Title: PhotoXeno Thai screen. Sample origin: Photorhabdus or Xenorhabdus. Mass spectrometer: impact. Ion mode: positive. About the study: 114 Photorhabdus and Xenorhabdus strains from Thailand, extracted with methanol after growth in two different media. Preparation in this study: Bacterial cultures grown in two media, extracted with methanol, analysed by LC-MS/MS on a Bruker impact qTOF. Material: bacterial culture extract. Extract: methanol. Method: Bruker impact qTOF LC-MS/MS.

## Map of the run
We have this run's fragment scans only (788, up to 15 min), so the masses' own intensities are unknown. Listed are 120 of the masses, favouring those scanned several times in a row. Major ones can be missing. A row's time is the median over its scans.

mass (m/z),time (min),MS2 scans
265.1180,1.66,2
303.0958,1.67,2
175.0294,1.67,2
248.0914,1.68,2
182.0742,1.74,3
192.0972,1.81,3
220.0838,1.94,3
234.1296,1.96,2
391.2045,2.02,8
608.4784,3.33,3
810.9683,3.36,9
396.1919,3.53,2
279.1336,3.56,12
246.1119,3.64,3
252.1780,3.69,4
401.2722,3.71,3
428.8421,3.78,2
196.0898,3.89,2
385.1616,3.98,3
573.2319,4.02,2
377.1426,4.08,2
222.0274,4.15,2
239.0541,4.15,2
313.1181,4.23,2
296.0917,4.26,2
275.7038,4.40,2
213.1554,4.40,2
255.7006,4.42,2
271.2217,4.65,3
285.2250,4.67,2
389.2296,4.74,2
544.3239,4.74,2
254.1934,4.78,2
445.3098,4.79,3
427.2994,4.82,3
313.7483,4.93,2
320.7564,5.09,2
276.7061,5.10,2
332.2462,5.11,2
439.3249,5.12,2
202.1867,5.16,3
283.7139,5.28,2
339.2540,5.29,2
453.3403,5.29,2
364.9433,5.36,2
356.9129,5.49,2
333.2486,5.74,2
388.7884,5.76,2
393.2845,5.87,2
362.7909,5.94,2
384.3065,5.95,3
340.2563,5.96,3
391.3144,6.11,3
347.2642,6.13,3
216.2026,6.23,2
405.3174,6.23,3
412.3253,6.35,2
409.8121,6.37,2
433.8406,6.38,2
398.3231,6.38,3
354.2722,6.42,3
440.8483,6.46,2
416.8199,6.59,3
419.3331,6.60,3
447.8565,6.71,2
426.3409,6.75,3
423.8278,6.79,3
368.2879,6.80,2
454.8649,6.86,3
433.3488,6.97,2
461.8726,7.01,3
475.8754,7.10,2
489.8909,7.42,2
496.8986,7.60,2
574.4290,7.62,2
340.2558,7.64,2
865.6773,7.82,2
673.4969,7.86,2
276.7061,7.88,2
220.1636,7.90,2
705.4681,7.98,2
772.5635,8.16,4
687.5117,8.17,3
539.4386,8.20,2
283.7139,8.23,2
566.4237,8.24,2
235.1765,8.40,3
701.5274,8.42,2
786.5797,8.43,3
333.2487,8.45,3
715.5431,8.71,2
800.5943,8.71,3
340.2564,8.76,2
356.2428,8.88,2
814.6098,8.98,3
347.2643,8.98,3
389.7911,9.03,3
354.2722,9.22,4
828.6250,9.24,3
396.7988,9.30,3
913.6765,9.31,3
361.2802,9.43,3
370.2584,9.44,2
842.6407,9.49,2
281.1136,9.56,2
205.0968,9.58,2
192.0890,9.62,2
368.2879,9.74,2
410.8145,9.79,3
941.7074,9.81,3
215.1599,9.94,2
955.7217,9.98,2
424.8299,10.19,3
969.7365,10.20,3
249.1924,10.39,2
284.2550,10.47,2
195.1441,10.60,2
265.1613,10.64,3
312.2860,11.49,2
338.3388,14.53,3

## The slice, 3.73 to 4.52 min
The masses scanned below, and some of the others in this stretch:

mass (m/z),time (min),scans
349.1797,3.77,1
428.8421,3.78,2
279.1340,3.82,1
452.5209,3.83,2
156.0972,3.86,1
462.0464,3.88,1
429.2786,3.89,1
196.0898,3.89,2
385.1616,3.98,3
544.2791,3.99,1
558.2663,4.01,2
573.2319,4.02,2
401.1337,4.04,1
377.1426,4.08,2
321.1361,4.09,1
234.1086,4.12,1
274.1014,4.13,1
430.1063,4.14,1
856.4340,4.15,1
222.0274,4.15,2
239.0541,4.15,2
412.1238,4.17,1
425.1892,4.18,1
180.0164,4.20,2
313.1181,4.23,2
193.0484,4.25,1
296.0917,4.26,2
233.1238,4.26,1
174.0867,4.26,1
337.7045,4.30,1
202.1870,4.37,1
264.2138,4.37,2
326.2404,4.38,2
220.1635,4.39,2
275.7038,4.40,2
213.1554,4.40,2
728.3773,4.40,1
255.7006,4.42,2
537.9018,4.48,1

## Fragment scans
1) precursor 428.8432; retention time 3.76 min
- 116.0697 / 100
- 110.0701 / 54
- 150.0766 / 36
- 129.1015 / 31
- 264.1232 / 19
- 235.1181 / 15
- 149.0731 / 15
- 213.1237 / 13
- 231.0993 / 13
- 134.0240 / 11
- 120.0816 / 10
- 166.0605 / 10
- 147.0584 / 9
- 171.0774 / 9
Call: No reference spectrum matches. No confident formula. Small ions: 116.0697 C5H10NO2+.

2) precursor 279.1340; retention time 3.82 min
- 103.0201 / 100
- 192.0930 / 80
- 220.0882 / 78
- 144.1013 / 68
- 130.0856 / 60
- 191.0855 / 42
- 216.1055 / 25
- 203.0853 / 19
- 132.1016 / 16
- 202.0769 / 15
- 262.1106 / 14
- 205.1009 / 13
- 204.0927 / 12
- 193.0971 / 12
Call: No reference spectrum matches. Candidate ion formulas, none certain: C11H23N2O4S+, score 0.60. Top candidate: [M+H]+ of C11H22N2O4S. Under C11H23N2O4S+: peaks explained: 216.1055 C10H18NO2S+, 203.0853 C8H15N2O2S+, 191.0855 C7H15N2O2S+, 144.1013 C7H14NO2+, 130.0856 C6H12NO2+, 103.0201 C4H7OS+.

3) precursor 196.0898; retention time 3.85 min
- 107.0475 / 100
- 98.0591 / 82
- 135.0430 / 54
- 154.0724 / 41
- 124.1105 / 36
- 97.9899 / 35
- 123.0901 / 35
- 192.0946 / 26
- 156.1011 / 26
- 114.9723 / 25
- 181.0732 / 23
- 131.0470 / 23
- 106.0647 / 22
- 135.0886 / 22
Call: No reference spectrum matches. No confident formula.

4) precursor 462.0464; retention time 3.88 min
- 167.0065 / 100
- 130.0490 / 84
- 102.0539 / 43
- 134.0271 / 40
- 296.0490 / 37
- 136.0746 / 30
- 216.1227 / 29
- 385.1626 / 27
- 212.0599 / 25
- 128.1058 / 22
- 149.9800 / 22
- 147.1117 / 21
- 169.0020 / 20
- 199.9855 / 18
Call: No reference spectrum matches. No confident formula. Small ions: 102.0539 C4H8NO2+.

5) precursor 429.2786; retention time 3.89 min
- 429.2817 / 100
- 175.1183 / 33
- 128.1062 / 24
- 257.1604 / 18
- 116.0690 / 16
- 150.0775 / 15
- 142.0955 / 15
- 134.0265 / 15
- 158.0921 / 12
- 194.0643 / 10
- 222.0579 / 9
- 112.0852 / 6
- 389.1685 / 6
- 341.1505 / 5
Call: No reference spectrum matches. No confident formula. Small ions: 116.0690 C5H10NO2+.

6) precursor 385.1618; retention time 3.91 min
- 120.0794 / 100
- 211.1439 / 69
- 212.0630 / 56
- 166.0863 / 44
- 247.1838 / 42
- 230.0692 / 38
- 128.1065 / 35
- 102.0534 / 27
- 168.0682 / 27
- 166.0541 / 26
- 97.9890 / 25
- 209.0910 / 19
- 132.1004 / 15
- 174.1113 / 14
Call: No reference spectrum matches. No confident formula. Small ions: 102.0534 C4H8NO2+.

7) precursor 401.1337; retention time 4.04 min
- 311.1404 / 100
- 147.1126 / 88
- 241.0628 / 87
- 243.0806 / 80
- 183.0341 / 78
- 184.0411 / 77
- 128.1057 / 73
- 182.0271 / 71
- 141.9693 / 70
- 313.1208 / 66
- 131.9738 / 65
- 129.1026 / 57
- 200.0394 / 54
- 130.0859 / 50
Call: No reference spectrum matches. No confident formula.

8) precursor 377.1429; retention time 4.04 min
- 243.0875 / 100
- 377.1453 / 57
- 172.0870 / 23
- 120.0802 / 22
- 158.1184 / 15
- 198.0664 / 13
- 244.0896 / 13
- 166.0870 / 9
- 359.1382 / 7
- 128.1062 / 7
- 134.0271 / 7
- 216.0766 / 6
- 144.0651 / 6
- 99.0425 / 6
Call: Fragments: 216.0766 C11H10N3O2+, 172.0870 C10H10N3+, 166.0870 C9H12NO2+, 158.1184 C8H16NO2+, 128.1062 C7H14NO+, 120.0802 C8H10N+. [M+H]+ of C17H20N4O6, probably Riboflavin, Cc1cc2nc3c(=O)[nH]c(=O)nc-3n(CC(O)C(O)C(O)CO)c2cc1C. Likely class: Pteridines and derivatives.
Possible structures for C17H20N4O6 [M+H]+ (probability): Riboflavin, Cc1cc2nc3c(=O)[nH]c(=O)nc-3n(CC(O)C(O)C(O)CO)c2cc1C (0.88); none of these (0.12)

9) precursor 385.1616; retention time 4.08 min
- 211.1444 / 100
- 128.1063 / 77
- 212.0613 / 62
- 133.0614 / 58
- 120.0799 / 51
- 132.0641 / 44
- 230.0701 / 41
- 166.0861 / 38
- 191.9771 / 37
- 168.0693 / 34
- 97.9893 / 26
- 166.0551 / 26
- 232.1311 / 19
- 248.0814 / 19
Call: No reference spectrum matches. No confident formula. Small ions: 132.0641 C5H10NO3+.

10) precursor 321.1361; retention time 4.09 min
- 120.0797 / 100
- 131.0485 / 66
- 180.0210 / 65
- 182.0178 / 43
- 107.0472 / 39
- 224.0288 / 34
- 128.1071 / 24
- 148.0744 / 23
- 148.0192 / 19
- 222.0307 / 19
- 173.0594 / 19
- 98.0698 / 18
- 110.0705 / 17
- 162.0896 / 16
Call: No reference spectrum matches. Candidate ion formulas, none certain: C15H21N4O2S+, score 0.14.

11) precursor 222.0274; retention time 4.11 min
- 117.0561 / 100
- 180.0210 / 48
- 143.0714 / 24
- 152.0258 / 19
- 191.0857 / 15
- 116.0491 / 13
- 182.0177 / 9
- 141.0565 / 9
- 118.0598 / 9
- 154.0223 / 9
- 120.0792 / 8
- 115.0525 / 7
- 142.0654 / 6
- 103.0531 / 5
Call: Best ion formula, uncertain: C11H9ClNO2+. Another ion of the same compound would help confirm this.

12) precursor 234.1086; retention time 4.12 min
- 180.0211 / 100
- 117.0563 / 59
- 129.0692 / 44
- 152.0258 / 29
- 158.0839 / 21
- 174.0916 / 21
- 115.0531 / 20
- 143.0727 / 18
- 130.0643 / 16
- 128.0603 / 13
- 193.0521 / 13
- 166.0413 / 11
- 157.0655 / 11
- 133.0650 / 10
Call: Best ion formula, uncertain: C13H16NO3+. This scan alone may not settle the call.

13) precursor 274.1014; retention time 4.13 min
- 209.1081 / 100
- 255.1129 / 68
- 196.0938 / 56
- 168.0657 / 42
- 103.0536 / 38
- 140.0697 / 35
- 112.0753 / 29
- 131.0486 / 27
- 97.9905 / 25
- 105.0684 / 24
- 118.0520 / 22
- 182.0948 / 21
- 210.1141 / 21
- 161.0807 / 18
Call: Best ion formula, uncertain: C13H17NNaO4+. Another ion of the same compound would help confirm this.

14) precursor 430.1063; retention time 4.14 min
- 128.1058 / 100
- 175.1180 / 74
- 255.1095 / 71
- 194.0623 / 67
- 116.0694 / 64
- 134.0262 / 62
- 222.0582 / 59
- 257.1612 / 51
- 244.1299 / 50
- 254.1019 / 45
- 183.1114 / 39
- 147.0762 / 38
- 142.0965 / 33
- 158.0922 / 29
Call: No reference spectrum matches. No confident formula. Small ions: 116.0694 C5H10NO2+.

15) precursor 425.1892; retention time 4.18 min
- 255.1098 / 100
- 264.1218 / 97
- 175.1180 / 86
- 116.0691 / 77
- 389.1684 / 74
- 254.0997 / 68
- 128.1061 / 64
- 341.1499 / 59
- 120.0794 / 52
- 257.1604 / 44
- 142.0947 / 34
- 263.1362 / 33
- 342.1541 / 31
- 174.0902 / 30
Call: Ion C20H29N2O8+, likely [M+H]+ of C20H28N2O8; structure open. This scan alone may not settle the call.
Possible structures for C20H28N2O8 [M+H]+ (probability): O=C(CNC(Cc1ccccc1)C(=O)N1CCCC1C(=O)O)C(O)C(O)C(O)CO (in silico) (0.16); O=C(O)C1CCCN1C(=O)C(Cc1ccccc1)NCC1(O)OC(CO)C(O)C1O (in silico) (0.03); none of these (0.81)

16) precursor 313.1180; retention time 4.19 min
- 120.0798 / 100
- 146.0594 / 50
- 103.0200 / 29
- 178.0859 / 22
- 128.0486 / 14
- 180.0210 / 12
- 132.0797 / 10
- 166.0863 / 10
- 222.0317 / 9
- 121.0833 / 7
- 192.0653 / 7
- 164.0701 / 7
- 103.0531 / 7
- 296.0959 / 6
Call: Assigned product ions: 146.0594 C9H8NO+, 120.0798 C8H10N+. Ion C14H21N2O4S+, likely [M+H]+ of C14H20N2O4S; structure open.
Possible structures for C14H20N2O4S [M+H]+ (probability): CSCC(N)C(O)C(=O)NC(Cc1ccccc1)C(=O)O (in silico) (0.10); none of these (0.90)

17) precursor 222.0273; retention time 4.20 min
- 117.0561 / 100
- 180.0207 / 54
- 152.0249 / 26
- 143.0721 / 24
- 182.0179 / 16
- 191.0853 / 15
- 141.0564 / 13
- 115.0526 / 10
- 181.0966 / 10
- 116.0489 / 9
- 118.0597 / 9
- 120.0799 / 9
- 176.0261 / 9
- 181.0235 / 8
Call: Best ion formula, uncertain: C11H9ClNO2+. Another ion of the same compound would help confirm this.

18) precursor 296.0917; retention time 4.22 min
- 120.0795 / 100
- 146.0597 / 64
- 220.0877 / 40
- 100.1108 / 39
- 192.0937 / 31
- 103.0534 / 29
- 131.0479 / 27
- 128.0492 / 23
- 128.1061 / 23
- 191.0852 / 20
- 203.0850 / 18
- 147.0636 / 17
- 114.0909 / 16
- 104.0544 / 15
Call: Appears at about the same time as scan 16, and together they fit one molecule, C14H20N2O4S, as [M+H]+ there and [M+H-NH3]+ here. That would make the ion C14H18NO4S+.

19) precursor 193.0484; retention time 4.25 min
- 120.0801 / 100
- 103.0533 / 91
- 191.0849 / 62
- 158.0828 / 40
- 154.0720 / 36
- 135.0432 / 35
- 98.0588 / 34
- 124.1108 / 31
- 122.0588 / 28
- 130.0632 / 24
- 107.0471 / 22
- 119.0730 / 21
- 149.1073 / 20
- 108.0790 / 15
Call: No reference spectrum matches. No confident formula. Mass differences fit C3H2O3 to 107.0471.

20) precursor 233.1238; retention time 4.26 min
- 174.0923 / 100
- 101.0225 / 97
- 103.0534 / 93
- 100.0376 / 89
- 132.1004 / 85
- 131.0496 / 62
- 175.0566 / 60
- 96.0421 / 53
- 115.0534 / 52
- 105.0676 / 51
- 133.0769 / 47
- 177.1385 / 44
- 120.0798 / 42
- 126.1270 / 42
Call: Tentatively Cyclo(proline-leucine), CC(C)CC1NC(=O)C2CCCN2C1=O or a related isomer (C11H18N2O2, [M+Na]+). Another ion of the same compound would help confirm this.

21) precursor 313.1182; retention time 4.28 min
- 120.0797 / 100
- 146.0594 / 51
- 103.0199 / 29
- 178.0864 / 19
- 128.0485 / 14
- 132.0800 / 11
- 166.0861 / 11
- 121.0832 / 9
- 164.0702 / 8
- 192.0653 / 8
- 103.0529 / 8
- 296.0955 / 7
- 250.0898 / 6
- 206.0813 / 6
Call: Peaks explained: 178.0864 C10H12NO2+, 146.0594 C9H8NO+, 132.0800 C9H10N+, 128.0485 C9H6N+, 120.0797 C8H10N+, 103.0199 C4H7OS+. Ion C14H21N2O4S+, likely [M+H]+ of C14H20N2O4S; structure open.
Possible structures for C14H20N2O4S [M+H]+ (probability): CSCC(N)C(O)C(=O)NC(Cc1ccccc1)C(=O)O (in silico) (0.10); none of these (0.90)

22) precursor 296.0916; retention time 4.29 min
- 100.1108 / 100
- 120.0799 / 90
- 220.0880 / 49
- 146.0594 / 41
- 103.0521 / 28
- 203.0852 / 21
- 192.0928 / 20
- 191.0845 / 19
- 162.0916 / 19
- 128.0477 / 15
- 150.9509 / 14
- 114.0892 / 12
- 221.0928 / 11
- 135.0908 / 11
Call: Elutes with scan 16, and the two masses fit one molecule, C14H20N2O4S, as [M+H]+ there and [M+H-NH3]+ here. So this ion is probably C14H18NO4S+.

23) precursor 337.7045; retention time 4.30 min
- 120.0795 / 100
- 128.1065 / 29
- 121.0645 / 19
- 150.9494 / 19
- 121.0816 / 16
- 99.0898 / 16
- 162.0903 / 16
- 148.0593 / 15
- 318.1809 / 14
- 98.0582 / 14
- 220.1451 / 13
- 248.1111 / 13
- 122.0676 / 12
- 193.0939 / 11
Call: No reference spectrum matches. No confident formula. Small ions: 99.0898 C5H11N2+.

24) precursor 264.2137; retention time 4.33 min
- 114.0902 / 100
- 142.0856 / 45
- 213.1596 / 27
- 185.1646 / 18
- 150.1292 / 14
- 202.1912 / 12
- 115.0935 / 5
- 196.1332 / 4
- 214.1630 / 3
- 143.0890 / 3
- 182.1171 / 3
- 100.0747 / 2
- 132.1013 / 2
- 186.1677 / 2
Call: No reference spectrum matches. Candidate ion formulas, none certain: C13H30NO4+, score 0.15.

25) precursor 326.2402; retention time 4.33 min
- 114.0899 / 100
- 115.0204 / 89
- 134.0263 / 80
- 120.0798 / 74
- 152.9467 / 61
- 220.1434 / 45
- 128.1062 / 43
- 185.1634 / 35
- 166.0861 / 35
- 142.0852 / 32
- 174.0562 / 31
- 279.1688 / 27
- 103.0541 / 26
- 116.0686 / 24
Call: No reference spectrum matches. No confident formula. Small ions: 116.0686 C5H10NO2+, 103.0541 C8H7+.

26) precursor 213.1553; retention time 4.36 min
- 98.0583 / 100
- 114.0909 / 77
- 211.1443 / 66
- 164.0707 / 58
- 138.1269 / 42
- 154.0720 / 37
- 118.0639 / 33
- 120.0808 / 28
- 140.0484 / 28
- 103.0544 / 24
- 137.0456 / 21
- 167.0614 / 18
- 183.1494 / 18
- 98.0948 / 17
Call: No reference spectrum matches. No confident formula.

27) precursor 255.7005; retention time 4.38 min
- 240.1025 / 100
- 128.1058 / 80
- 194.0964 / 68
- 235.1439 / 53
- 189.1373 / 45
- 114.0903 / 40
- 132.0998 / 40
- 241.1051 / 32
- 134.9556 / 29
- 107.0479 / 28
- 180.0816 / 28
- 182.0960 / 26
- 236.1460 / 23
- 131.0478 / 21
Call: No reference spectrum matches. No confident formula.

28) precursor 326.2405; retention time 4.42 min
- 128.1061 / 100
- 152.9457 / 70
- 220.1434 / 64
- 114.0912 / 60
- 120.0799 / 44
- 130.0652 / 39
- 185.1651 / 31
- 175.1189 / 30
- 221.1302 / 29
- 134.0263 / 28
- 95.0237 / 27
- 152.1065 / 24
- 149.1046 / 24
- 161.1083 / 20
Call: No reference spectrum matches. No confident formula.

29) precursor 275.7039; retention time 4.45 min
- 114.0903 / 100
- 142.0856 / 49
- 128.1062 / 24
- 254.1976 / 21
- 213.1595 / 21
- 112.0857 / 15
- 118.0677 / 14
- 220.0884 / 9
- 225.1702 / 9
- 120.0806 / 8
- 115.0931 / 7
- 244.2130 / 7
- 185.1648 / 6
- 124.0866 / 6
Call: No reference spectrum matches. No confident formula.

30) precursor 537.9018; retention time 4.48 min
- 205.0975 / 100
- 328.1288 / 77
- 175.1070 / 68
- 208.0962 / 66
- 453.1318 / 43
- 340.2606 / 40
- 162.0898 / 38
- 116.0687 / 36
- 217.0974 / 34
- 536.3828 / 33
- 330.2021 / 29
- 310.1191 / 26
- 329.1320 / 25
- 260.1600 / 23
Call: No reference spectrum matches. No confident formula. Small ions: 116.0687 C5H10NO2+.

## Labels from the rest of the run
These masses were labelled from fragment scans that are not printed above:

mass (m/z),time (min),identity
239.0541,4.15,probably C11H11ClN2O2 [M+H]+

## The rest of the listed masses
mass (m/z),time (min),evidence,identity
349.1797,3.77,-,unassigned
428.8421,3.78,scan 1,unassigned
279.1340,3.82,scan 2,unassigned
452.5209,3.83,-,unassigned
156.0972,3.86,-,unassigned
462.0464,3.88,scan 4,unassigned
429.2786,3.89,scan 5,unassigned
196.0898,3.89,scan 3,unassigned
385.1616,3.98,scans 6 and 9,unassigned
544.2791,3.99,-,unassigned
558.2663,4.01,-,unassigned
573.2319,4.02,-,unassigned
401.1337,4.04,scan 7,unassigned
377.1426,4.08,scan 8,"likely Riboflavin, C17H20N4O6 [M+H]+"
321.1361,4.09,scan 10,unassigned
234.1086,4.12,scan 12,tentatively C13H16NO3+
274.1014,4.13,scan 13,tentatively C13H17NNaO4+
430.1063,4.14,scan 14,unassigned
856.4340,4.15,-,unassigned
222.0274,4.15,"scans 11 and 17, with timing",probably [M+H-NH3]+ of the molecule that gives 239.0541 (C11H11ClN2O2)
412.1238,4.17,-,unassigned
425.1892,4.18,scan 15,probably C20H28N2O8 [M+H]+
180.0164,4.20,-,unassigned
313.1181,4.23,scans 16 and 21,probably C14H20N2O4S [M+H]+
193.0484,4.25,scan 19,unassigned
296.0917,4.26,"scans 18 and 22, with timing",probably [M+H-NH3]+ of the molecule that gives 313.1181 (C14H20N2O4S)
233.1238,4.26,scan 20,"tentatively Cyclo(proline-leucine) or an isomer, C11H18N2O2 [M+Na]+"
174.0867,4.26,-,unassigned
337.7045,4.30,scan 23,unassigned
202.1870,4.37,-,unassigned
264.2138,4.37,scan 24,unassigned
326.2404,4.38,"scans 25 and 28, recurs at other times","unassigned (perhaps background, or a peak's tail)"
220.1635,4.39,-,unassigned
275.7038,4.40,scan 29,unassigned
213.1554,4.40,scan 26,unassigned
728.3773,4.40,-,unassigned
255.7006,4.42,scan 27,unassigned
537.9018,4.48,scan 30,unassigned

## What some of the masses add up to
- At 4.15 min, 2 masses probably come from one molecule, C11H11ClN2O2: 239.0541 [M+H]+ and 222.0274 [M+H-NH3]+.
- At 4.23 min, 2 masses probably come from one molecule, C14H20N2O4S: 313.1181 [M+H]+ and 296.0917 [M+H-NH3]+.